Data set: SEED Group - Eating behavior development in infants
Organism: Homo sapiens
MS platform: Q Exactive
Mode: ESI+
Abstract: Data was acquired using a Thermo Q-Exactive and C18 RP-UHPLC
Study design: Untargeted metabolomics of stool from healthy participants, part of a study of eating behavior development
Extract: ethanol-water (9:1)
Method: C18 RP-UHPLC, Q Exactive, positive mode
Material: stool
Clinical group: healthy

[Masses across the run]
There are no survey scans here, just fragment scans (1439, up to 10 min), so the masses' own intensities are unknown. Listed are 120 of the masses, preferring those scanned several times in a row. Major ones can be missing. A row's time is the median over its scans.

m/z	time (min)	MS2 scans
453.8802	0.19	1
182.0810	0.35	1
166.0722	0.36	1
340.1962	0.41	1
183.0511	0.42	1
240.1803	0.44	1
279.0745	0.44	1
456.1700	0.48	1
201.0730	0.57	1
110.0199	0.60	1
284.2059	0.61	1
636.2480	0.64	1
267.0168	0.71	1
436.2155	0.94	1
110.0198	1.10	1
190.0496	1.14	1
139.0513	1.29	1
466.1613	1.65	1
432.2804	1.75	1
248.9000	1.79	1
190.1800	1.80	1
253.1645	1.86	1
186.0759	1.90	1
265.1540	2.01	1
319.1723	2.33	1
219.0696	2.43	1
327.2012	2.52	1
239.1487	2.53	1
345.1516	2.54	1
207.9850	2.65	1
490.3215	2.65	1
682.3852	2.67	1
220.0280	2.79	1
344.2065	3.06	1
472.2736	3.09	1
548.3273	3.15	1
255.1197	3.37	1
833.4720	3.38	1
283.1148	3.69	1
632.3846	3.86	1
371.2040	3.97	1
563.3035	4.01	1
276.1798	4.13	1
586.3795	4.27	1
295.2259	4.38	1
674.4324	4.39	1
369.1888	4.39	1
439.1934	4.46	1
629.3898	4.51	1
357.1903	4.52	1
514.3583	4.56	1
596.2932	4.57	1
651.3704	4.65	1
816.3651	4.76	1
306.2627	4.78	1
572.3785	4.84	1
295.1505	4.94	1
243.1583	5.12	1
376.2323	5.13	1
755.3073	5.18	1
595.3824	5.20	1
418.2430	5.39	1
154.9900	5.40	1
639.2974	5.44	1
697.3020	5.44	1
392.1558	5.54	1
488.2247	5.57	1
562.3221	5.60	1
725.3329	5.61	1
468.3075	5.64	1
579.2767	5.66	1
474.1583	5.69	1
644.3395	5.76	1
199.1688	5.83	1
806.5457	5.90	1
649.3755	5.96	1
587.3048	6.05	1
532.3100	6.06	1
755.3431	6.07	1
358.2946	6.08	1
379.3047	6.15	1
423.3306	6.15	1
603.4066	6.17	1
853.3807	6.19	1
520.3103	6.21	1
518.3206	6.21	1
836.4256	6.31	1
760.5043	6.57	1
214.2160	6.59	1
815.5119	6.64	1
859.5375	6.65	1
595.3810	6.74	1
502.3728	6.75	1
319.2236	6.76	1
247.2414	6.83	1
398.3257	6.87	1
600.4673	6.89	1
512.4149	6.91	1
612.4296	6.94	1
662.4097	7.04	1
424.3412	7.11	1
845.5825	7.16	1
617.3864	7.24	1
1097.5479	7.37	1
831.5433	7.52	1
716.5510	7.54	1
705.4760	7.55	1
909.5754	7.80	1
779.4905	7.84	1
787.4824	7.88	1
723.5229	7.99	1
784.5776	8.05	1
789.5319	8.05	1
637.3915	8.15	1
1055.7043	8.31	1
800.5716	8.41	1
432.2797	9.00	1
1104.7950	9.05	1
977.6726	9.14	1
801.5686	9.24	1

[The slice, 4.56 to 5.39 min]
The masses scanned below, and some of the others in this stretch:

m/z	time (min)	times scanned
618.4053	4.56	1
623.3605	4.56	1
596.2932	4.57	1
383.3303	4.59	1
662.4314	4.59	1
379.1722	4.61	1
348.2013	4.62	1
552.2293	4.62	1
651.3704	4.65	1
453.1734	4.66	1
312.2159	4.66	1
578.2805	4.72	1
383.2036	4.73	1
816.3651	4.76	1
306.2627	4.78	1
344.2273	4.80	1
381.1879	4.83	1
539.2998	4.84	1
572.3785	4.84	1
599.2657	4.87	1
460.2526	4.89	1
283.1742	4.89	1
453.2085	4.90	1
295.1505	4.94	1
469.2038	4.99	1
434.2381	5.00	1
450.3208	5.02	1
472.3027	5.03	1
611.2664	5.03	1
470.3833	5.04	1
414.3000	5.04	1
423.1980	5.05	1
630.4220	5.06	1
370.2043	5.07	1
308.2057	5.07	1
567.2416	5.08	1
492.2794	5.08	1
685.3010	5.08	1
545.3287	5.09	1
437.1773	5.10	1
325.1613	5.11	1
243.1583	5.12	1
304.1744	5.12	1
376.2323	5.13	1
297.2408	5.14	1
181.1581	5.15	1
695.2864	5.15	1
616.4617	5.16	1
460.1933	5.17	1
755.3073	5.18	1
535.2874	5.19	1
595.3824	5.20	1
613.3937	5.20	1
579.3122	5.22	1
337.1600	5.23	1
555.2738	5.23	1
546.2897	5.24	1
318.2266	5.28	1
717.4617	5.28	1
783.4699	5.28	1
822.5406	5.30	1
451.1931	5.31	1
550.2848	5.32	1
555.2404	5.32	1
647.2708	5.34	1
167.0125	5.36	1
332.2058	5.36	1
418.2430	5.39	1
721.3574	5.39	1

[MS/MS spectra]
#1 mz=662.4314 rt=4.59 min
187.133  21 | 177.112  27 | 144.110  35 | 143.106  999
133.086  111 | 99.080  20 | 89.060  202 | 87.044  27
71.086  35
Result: Likely CCCCCC(=O)OCCOCCOCCOCCOCCOCCOCCOCCOCCOCCOCCOCCO (C30H60O14, [M+NH4]+). Confidence 0.74. Class: Fatty Acyls.
Peak assignments:
- 89.060: C4H9O2+ from *CCOCCO
- 143.106: C8H15O2+ from *CCOC(=O)CCCCC
Chance of each structure for C30H60O14 [M+NH4]+:
- CCCCCC(=O)OCCOCCOCCOCCOCCOCCOCCOCCOCCOCCOCCOCCO 0.74
- other 0.26

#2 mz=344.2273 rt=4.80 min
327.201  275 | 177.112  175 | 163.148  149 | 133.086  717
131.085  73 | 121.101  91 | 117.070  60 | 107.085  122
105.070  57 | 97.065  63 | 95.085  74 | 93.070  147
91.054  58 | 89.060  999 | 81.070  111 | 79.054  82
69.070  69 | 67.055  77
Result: [M+NH4]+ of C14H30O8: heptaethylene glycol, OCCOCCOCCOCCOCCOCCOCCO, or an isomer much like it. Confidence 0.90.
Peak assignments:
- 67.055: C5H7+
- 69.070: C5H9+
- 79.054: C6H7+
- 81.070: C6H9+
- 89.060: C4H9O2+
- 91.054: C7H7+
- 93.070: C7H9+
- 95.085: C7H11+
- 97.065: C6H9O+
- 105.070: C8H9+
- 107.085: C8H11+
- 117.070: C9H9+
- 121.101: C9H13+
- 131.085: C10H11+
- 163.148: C12H19+
- 177.112: C8H17O4+
- 327.201: C14H31O8+ loss of NH3
Chance of each structure for C14H30O8 [M+NH4]+:
- heptaethylene glycol, OCCOCCOCCOCCOCCOCCOCCO 0.39
- other 0.61

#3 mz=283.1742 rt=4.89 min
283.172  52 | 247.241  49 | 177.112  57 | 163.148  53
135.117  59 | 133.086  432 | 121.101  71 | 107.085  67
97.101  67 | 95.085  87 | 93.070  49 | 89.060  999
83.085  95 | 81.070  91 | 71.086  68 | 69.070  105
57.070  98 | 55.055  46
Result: [M+H]+ of C12H26O7: Hexaethylene glycol, OCCOCCOCCOCCOCCOCCO, or an isomer much like it. Confidence 0.92. Class: Organooxygen compounds.
Peak assignments:
- 55.055: C4H7+
- 57.070: C4H9+
- 69.070: C5H9+
- 71.086: C5H11+
- 81.070: C6H9+
- 83.085: C6H11+
- 89.060: C4H9O2+
- 93.070: C7H9+
- 95.085: C7H11+
- 97.101: C7H13+
- 107.085: C8H11+
- 121.101: C9H13+
- 135.117: C10H15+
- 177.112: C8H17O4+
- 283.172: C12H27O7+ precursor
Chance of each structure for C12H26O7 [M+H]+:
- Hexaethylene glycol, OCCOCCOCCOCCOCCOCCO 0.46
- other 0.54

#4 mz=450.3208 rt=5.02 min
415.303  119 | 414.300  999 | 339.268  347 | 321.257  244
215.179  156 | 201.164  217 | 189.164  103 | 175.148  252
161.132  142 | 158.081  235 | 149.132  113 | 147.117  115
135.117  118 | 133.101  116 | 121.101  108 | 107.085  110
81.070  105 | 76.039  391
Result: Level 2: Glycoursodeoxycholic acid | C26H43NO5 | [M+H]+ | CC(CCC(=O)NCC(=O)O)C1CCC2C3C(O)CC4CC(O)CCC4(C)C3CCC12C. (Lipids and lipid-like molecules / Steroids and steroid derivatives).
Peak assignments:
- 76.039: C2H6NO2+
- 81.070: C6H9+
- 107.085: C8H11+
- 121.101: C9H13+
- 135.117: C10H15+
- 147.117: C11H15+
- 149.132: C11H17+
- 158.081: C7H12NO3+ from *C(C)CCC(=O)NCC(=O)O
- 161.132: C12H17+
- 175.148: C13H19+
- 189.164: C14H21+
- 201.164: C15H21+
- 215.179: C16H23+
- 321.257: C24H33+
- 339.268: C24H35O+
- 414.300: C26H40NO3+ loss of 2 H2O

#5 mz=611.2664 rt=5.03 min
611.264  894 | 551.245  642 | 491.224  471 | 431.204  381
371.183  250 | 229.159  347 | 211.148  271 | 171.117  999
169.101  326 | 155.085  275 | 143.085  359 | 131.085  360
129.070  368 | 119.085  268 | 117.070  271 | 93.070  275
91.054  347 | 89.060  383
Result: Best ion formula, uncertain: C28H44NaO13+. Confidence 0.59.
Peak assignments:
- 89.060: C4H9O2+
- 91.054: C7H7+
- 93.070: C7H9+
- 117.070: C9H9+
- 119.085: C9H11+
- 129.070: C10H9+
- 131.085: C10H11+
- 143.085: C11H11+
- 155.085: C12H11+
- 169.101: C13H13+
- 171.117: C13H15+
- 211.148: C16H19+
- 229.159: C16H21O+
- 371.183: C20H28NaO5+
- 431.204: C22H32NaO7+
- 491.224: C24H36NaO9+
- 551.245: C26H40NaO11+ loss of C2H4O2
- 611.264: C28H44NaO13+ precursor

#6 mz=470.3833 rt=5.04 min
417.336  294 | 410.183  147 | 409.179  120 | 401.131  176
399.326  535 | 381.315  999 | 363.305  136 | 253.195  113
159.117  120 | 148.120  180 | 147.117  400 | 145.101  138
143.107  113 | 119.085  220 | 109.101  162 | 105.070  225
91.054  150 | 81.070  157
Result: Ion C27H52NO5+, likely [M+NH4]+ of C27H48O5; structure open. Confidence 0.99. Class: Steroids and steroid derivatives.
Peak assignments:
- 81.070: C6H9+
- 91.054: C7H7+
- 105.070: C8H9+
- 109.101: C8H13+
- 119.085: C9H11+
- 143.107: C8H15O2+
- 145.101: C11H13+
- 147.117: C11H15+
- 159.117: C12H15+
- 253.195: C19H25+
- 381.315: C27H41O+
- 399.326: C27H43O2+
- 417.336: C27H45O3+ loss of 2 H2O + NH3
Chance of each structure for C27H48O5 [M+NH4]+:
- 5beta-Bufol, CC(CCCC(C)(O)CO)C1CCC2C3C(O)CC4CC(O)CCC4(C)C3CC(O)C12C 0.26
- 5b-Cholestane-3a,7a,12a,24,25-pentol, CC(CCC(O)C(C)(C)O)C1CCC2C3C(O)CC4CC(O)CCC4(C)C3CC(O)C12C 0.07
- 5b-Cholestane-3a,7a,12a,23R,25-pentol, CC(CC(O)CC(C)(C)O)C1CCC2C3C(O)CC4CC(O)CCC4(C)C3CC(O)C12C 0.04
- other 0.63

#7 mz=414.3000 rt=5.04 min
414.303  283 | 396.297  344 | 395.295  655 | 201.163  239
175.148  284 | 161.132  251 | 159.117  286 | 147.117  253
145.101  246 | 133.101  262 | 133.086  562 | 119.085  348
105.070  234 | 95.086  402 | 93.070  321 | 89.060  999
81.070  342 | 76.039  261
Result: Appears at about the same time as scan 4, and together they fit one molecule, C26H43NO5, as [M+H]+ there and [M+H-2H2O]+ here. The ion is then C26H40NO3+.
Peak assignments:
- 76.039: C2H6NO2+
- 81.070: C6H9+
- 93.070: C7H9+
- 95.086: C7H11+
- 105.070: C8H9+
- 119.085: C9H11+
- 145.101: C11H13+
- 147.117: C11H15+
- 159.117: C12H15+
- 161.132: C12H17+
- 175.148: C13H19+
- 201.163: C15H21+
- 414.303: C26H40NO3+ precursor

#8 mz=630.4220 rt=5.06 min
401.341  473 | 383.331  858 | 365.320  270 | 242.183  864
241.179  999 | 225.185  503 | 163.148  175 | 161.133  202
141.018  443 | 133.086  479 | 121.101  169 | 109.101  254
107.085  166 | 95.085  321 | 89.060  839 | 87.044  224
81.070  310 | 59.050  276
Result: Best ion formula, uncertain: C33H60NO10+. This scan alone may not settle the call. Confidence 0.68.
Peak assignments:
- 59.050: C3H7O+
- 81.070: C6H9+
- 87.044: C4H7O2+
- 89.060: C4H9O2+
- 95.085: C7H11+
- 107.085: C8H11+
- 109.101: C8H13+
- 121.101: C9H13+
- 141.018: C6H5O4+
- 161.133: C12H17+
- 163.148: C12H19+
- 225.185: C14H25O2+
- 241.179: C14H25O3+
- 401.341: C27H45O2+

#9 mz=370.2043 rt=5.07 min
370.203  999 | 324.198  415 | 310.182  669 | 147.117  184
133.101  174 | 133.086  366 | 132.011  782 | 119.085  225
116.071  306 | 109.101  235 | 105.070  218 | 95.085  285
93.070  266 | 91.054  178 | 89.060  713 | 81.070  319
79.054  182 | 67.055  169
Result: Best ion formula, uncertain: C19H32NO4S+. This scan alone may not settle the call. Confidence 0.85.
Peak assignments:
- 67.055: C5H7+
- 79.054: C6H7+
- 81.070: C6H9+
- 91.054: C7H7+
- 93.070: C7H9+
- 95.085: C7H11+
- 105.070: C8H9+
- 109.101: C8H13+
- 116.071: C5H10NO2+
- 119.085: C9H11+
- 132.011: C4H6NO2S+
- 147.117: C11H15+
- 310.182: C17H28NO2S+ loss of C2H4O2
- 324.198: C18H30NO2S+ loss of CH2O2
- 370.203: C19H32NO4S+ precursor

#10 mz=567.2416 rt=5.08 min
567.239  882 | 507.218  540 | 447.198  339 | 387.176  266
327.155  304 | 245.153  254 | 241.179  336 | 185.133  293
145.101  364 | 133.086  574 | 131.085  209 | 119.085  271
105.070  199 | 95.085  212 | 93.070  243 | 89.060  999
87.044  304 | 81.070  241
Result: Best ion formula, uncertain: C26H40NaO12+. Confidence 0.59.
Peak assignments:
- 81.070: C6H9+
- 87.044: C4H7O2+
- 89.060: C4H9O2+
- 93.070: C7H9+
- 95.085: C7H11+
- 105.070: C8H9+
- 119.085: C9H11+
- 131.085: C10H11+
- 145.101: C11H13+
- 185.133: C14H17+
- 241.179: C14H25O3+
- 245.153: C16H21O2+
- 387.176: C20H28NaO6+
- 447.198: C22H32NaO8+
- 507.218: C24H36NaO10+ loss of C2H4O2
- 567.239: C26H40NaO12+ precursor

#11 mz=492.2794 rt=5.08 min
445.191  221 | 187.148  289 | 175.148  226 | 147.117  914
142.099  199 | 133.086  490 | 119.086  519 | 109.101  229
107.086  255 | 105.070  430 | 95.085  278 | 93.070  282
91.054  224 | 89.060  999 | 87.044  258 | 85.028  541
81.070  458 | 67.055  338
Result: Ion C23H42NO10+, likely [M+NH4]+ of C23H38O10; structure open. This scan alone may not settle the call. Confidence 0.86.
Peak assignments:
- 67.055: C5H7+
- 81.070: C6H9+
- 85.028: C4H5O2+
- 87.044: C4H7O2+
- 89.060: C4H9O2+
- 91.054: C7H7+
- 93.070: C7H9+
- 95.085: C7H11+
- 105.070: C8H9+
- 107.086: C8H11+
- 109.101: C8H13+
- 119.086: C9H11+
- 147.117: C11H15+
- 175.148: C13H19+
- 187.148: C14H19+

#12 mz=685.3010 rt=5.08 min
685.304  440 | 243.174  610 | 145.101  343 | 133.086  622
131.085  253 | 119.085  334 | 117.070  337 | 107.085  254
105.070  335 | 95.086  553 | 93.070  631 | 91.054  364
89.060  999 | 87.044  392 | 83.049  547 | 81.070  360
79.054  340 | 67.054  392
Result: Tentative formulas, best first: C28H49N2O17+, score 0.51; C40H45O10+, score 0.16. Under C28H49N2O17+: fragments: 243.174 C17H23O+, 145.101 C11H13+, 131.085 C10H11+, 119.085 C9H11+, 117.070 C9H9+, 107.085 C8H11+, 105.070 C8H9+, 95.086 C7H11+, 93.070 C7H9+, 91.054 C7H7+, 89.060 C4H9O2+, 87.044 C4H7O2+, 83.049 C5H7O+, 81.070 C6H9+, 79.054 C6H7+, 67.054 C5H7+.

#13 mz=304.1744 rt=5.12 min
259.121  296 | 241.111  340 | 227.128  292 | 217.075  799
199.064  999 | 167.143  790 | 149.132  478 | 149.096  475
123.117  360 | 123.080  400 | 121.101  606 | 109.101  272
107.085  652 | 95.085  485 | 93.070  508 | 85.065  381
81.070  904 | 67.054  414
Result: Ion C14H26NO6+, likely [M+NH4]+ of C14H22O6; structure open. This scan alone may not settle the call. Confidence 0.80.
Peak assignments:
- 67.054: C5H7+
- 81.070: C6H9+
- 85.065: C5H9O+
- 93.070: C7H9+
- 95.085: C7H11+
- 107.085: C8H11+
- 109.101: C8H13+
- 121.101: C9H13+
- 123.080: C8H11O+
- 123.117: C9H15+
- 149.096: C10H13O+
- 149.132: C11H17+
- 167.143: C11H19O+
- 227.128: C12H19O4+ loss of C2H7NO2

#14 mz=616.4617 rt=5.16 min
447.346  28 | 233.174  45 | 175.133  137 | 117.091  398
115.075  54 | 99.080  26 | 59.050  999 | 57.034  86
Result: Likely PPG (10), CC(O)COC(C)COC(C)COC(C)COC(C)COC(C)COC(C)COC(C)COC(C)COC(C)CO (C30H62O11, [M+NH4]+). Confidence 0.81. Class: Organooxygen compounds.
Peak assignments:
- 57.034: C3H5O+
- 59.050: C3H7O+
- 115.075: C6H11O2+
- 117.091: C6H13O2+
- 175.133: C9H19O3+
- 233.174: C12H25O4+
Chance of each structure for C30H62O11 [M+NH4]+:
- PPG (10), CC(O)COC(C)COC(C)COC(C)COC(C)COC(C)COC(C)COC(C)COC(C)COC(C)CO 0.81
- CC(O)COC(C)COC(C)COC(C)COC(C)COCC(C)OCC(C)OCC(C)OCC(C)OCC(C)O 0.06
- other 0.13

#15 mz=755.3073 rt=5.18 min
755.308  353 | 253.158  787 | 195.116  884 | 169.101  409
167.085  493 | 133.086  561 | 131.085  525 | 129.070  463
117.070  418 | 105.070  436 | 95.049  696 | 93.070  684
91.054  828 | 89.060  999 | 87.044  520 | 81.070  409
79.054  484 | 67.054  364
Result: Tentative formulas, best first: C31H51N2O19+, score 0.81; C43H47O12+, score 0.10. Under C31H51N2O19+: fragment formulas: 253.158 C18H21O+, 195.116 C15H15+, 169.101 C13H13+, 167.085 C13H11+, 131.085 C10H11+, 129.070 C10H9+, 117.070 C9H9+, 105.070 C8H9+, 95.049 C6H7O+, 93.070 C7H9+, 91.054 C7H7+, 89.060 C4H9O2+, 87.044 C4H7O2+, 81.070 C6H9+, 79.054 C6H7+, 67.054 C5H7+.

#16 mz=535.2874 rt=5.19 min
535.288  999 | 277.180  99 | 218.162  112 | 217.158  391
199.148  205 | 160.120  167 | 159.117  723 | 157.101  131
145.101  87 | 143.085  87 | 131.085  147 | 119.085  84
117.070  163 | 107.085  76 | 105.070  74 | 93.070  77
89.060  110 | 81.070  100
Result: Low-mass fragments fit 159.117 C12H15+, 157.101 C12H13+, 145.101 C11H13+, 143.085 C11H11+, 131.085 C10H11+, 119.085 C9H11+, 117.070 C9H9+, 107.085 C8H11+, 105.070 C8H9+, 93.070 C7H9+, 89.060 C4H9O2+, 81.070 C6H9+. Possible markers: 89.060 (polyethylene glycol unit).

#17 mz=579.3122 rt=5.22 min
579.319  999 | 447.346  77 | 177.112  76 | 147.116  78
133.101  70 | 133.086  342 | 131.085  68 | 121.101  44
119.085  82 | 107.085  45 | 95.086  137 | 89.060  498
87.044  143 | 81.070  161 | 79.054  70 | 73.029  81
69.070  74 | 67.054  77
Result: Low-mass fragments fit 147.116 C11H15+, 131.085 C10H11+, 121.101 C9H13+, 119.085 C9H11+, 107.085 C8H11+, 95.086 C7H11+, 89.060 C4H9O2+, 87.044 C4H7O2+, 81.070 C6H9+, 79.054 C6H7+, 73.029 C3H5O2+, 69.070 C5H9+, 67.054 C5H7+. Possible markers: 89.060 (polyethylene glycol unit). Tentative formulas, best first: C26H47N2O12+, score 0.32.

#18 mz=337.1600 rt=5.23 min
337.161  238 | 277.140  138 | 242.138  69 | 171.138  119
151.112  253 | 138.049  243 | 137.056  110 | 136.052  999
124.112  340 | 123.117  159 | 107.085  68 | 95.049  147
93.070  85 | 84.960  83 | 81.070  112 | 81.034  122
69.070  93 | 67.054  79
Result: Best ion formula, uncertain: C16H26NaO6+. This scan alone may not settle the call. Confidence 0.57.
Peak assignments:
- 67.054: C5H7+
- 69.070: C5H9+
- 81.034: C5H5O+
- 81.070: C6H9+
- 93.070: C7H9+
- 95.049: C6H7O+
- 107.085: C8H11+
- 123.117: C9H15+
- 136.052: C8H8O2+•
- 151.112: C10H15O+
- 171.138: C10H19O2+
- 277.140: C14H22NaO4+ loss of C2H4O2
- 337.161: C16H26NaO6+ precursor
Chance of each structure for C16H26O6 [M+Na]+:
- CC(=O)OCC(C)C1CC(OC(C)=O)C(C)C1COC(C)=O 0.13
- CC(=O)OCC1(C)CCCC(OC(C)=O)C1(C)COC(C)=O 0.06
- CC(=O)OC1CC(C)(C(C)C)CC(OC(C)=O)C1OC(C)=O 0.04
- CC(=O)OCC(OC(C)=O)C(C)(C)C(C=C(C)C)OC(C)=O 0.04
- other 0.73

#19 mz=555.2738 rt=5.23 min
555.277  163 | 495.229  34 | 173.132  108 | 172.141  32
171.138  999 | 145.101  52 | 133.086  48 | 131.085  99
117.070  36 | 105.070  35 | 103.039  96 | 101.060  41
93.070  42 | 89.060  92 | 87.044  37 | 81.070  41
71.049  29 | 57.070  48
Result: Tentative formulas, best first: C35H39O6+, score 0.53. The first would be C35H38O6 as [M+H]+. Under C35H39O6+: fragments: 173.132 C13H17+, 171.138 C10H19O2+, 145.101 C11H13+, 131.085 C10H11+, 103.039 C4H7O3+, 101.060 C5H9O2+, 93.070 C7H9+, 81.070 C6H9+, 57.070 C4H9+.

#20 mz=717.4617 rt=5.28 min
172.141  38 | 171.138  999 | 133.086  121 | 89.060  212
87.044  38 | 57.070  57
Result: Likely CCCCCCCC(=O)OCCOCCOCCOCCOCCOCCOCCOCCOCCOCCOCCOCCOCCO (C34H68O15, [M+H]+). Confidence 0.74. Class: Fatty Acyls.
Peak assignments:
- 57.070: C4H9+ from *CCCC
- 89.060: C4H9O2+ from *CCOCCO
- 171.138: C10H19O2+ from *CCOC(=O)CCCCCCC
Chance of each structure for C34H68O15 [M+H]+:
- CCCCCCCC(=O)OCCOCCOCCOCCOCCOCCOCCOCCOCCOCCOCCOCCOCCO 0.74
- other 0.26

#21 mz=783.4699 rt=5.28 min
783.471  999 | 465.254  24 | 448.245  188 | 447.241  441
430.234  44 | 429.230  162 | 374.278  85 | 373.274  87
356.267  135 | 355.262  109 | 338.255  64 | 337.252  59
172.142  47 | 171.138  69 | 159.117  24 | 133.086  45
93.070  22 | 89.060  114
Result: The ion is C36H72NaO16+. This ion alone may not settle the call.

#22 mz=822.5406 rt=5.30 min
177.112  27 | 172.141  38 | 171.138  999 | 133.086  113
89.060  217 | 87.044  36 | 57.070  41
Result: Likely CCCCCCCC(=O)OCCOCCOCCOCCOCCOCCOCCOCCOCCOCCOCCOCCOCCOCCOCCO (C38H76O17, [M+NH4]+). Confidence 0.73. Class: Fatty Acyls.
Peak assignments:
- 57.070: C4H9+ from *CCCC
- 89.060: C4H9O2+ from *CCOCCO
- 171.138: C10H19O2+ from *CCOC(=O)CCCCCCC
Chance of each structure for C38H76O17 [M+NH4]+:
- CCCCCCCC(=O)OCCOCCOCCOCCOCCOCCOCCOCCOCCOCCOCCOCCOCCOCCOCCO 0.73
- CCCCC(CC)C(=O)OCCOCCOCCOCCOCCOCCOCCOCCOCCOCCOCCOCCOCCOCCOCCO 0.04
- other 0.23

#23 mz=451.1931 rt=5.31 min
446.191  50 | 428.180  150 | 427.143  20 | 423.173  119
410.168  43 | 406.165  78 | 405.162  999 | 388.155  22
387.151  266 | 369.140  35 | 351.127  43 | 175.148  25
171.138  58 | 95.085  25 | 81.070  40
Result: Best ion formula, uncertain: C21H32NaO9+. This ion alone may not settle the call. Some main peaks are unassigned, so the spectrum may be mixed.

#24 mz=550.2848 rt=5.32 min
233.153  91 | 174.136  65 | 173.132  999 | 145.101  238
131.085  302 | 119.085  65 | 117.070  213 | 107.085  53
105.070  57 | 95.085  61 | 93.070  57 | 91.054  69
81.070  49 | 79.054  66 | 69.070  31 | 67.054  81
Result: Ion C25H44NO12+, likely [M+NH4]+ of C25H40O12; structure open. Confidence 0.79.
Peak assignments:
- 67.054: C5H7+
- 79.054: C6H7+
- 81.070: C6H9+
- 91.054: C7H7+
- 93.070: C7H9+
- 95.085: C7H11+
- 105.070: C8H9+
- 107.085: C8H11+
- 117.070: C9H9+
- 119.085: C9H11+
- 131.085: C10H11+
- 145.101: C11H13+
- 173.132: C13H17+
- 233.153: C15H21O2+

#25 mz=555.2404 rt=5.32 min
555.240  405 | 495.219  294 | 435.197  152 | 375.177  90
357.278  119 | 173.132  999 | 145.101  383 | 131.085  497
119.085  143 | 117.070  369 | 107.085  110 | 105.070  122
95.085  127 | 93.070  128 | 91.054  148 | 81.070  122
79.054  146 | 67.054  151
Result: Comes out with scan 24, and together they fit one molecule, C25H40O12, as [M+NH4]+ there and [M+Na]+ here. The ion is then C25H40NaO12+.
Peak assignments:
- 67.054: C5H7+
- 79.054: C6H7+
- 81.070: C6H9+
- 91.054: C7H7+
- 93.070: C7H9+
- 95.085: C7H11+
- 105.070: C8H9+
- 107.085: C8H11+
- 117.070: C9H9+
- 119.085: C9H11+
- 131.085: C10H11+
- 145.101: C11H13+
- 173.132: C13H17+
- 375.177: C19H28NaO6+
- 435.197: C21H32NaO8+
- 495.219: C23H36NaO10+ loss of C2H4O2
- 555.240: C25H40NaO12+ precursor

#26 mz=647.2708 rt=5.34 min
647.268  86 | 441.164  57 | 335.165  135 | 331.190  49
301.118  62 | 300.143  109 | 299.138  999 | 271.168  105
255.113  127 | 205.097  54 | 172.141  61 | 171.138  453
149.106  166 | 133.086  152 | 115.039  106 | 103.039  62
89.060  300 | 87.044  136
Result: Low-mass fragments fit 171.138 C10H19O2+, 115.039 C5H7O3+, 103.039 C4H7O3+, 89.060 C4H9O2+, 87.044 C4H7O2+. Possible markers: 89.060 (polyethylene glycol unit).

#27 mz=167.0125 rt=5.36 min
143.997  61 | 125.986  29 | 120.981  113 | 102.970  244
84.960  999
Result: Likely inorganic or metal-containing ion. Confidence 0.80.

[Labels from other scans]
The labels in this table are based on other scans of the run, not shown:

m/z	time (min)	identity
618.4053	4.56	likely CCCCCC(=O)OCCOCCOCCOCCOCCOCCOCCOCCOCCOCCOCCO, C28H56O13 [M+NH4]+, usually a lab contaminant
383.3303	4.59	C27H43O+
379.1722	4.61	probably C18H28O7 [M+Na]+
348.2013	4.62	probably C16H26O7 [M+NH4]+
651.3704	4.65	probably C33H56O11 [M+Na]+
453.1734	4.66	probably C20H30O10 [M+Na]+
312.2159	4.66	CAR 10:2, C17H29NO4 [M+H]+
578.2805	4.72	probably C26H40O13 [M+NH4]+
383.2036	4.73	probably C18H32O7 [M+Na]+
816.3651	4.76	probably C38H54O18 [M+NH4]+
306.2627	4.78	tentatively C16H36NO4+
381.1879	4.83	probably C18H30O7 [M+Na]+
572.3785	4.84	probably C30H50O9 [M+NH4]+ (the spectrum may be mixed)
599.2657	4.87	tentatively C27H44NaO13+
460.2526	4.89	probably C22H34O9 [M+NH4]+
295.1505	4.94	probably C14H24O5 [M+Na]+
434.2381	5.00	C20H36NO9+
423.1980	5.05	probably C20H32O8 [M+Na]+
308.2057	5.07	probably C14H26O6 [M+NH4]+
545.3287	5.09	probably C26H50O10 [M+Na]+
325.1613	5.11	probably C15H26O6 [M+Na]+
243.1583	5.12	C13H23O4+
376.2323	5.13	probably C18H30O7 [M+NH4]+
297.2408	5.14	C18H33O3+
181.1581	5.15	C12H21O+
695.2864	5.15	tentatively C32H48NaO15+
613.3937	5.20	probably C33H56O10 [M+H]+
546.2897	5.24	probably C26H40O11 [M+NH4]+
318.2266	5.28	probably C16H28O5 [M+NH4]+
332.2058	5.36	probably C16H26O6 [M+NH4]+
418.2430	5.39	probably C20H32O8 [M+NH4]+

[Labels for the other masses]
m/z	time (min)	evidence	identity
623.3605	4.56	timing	probably [M+Na]+ of the molecule that gives 618.4053 (likely CCCCCC(=O)OCCOCCOCCOCCOCCOCCOCCOCCOCCOCCOCCO), usually a lab contaminant
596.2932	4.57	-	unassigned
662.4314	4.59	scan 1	likely CCCCCC(=O)OCCOCCOCCOCCOCCOCCOCCOCCOCCOCCOCCOCCO, C30H60O14 [M+NH4]+, usually a lab contaminant
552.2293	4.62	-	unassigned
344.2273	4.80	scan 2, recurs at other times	heptaethylene glycol or an isomer, C14H30O8 [M+NH4]+, usually a lab contaminant (perhaps background, or a peak's tail)
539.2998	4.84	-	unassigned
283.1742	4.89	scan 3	Hexaethylene glycol or an isomer, C12H26O7 [M+H]+, usually a lab contaminant
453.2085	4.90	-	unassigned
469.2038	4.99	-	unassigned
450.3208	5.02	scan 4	putatively Glycoursodeoxycholic acid, C26H43NO5 [M+H]+
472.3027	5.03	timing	probably [M+Na]+ of the molecule that gives 450.3208 (putatively Glycoursodeoxycholic acid)
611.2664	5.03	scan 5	tentatively C28H44NaO13+
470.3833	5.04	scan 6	probably C27H48O5 [M+NH4]+
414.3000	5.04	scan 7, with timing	probably [M+H-2H2O]+ of the molecule that gives 450.3208 (putatively Glycoursodeoxycholic acid)
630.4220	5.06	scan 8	tentatively C33H60NO10+
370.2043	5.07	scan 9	tentatively C19H32NO4S+
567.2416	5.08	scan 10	tentatively C26H40NaO12+
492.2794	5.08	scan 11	probably C23H38O10 [M+NH4]+
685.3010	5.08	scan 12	unassigned
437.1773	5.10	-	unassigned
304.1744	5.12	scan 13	probably C14H22O6 [M+NH4]+
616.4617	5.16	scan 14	likely PPG (10), C30H62O11 [M+NH4]+, usually a lab contaminant
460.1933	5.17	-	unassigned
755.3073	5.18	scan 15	unassigned
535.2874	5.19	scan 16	unassigned
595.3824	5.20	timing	probably [M+H-H2O]+ of the molecule that gives 613.3937 (C33H56O10)
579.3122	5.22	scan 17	unassigned
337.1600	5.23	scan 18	tentatively C16H26NaO6+
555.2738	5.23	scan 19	unassigned
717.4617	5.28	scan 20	likely CCCCCCCC(=O)OCCOCCOCCOCCOCCOCCOCCOCCOCCOCCOCCOCCOCCO, C34H68O15 [M+H]+, usually a lab contaminant
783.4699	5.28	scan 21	probably C36H72NaO16+
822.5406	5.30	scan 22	likely CCCCCCCC(=O)OCCOCCOCCOCCOCCOCCOCCOCCOCCOCCOCCOCCOCCOCCOCCO, C38H76O17 [M+NH4]+, usually a lab contaminant
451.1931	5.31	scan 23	tentatively C21H32NaO9+ (the spectrum may be mixed)
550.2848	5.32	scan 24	probably C25H40O12 [M+NH4]+
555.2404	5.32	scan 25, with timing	probably [M+Na]+ of the molecule that gives 550.2848 (C25H40O12)
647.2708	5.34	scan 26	unassigned
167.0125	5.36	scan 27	probably an inorganic or metal-containing ion
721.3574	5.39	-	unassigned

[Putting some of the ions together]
- At 4.56 min, 2 masses probably come from one molecule, likely CCCCCC(=O)OCCOCCOCCOCCOCCOCCOCCOCCOCCOCCOCCO (C28H56O13), usually a lab contaminant: 618.4053 [M+NH4]+ and 623.3605 [M+Na]+.
- At 5.02 min, 3 masses probably come from one molecule, putatively Glycoursodeoxycholic acid (C26H43NO5): 450.3208 [M+H]+, 472.3027 [M+Na]+ and 414.3000 [M+H-2H2O]+.
- At 5.20 min, 2 masses probably come from one molecule, C33H56O10: 613.3937 [M+H]+ and 595.3824 [M+H-H2O]+.
- At 5.32 min, 2 masses probably come from one molecule, C25H40O12: 550.2848 [M+NH4]+ and 555.2404 [M+Na]+.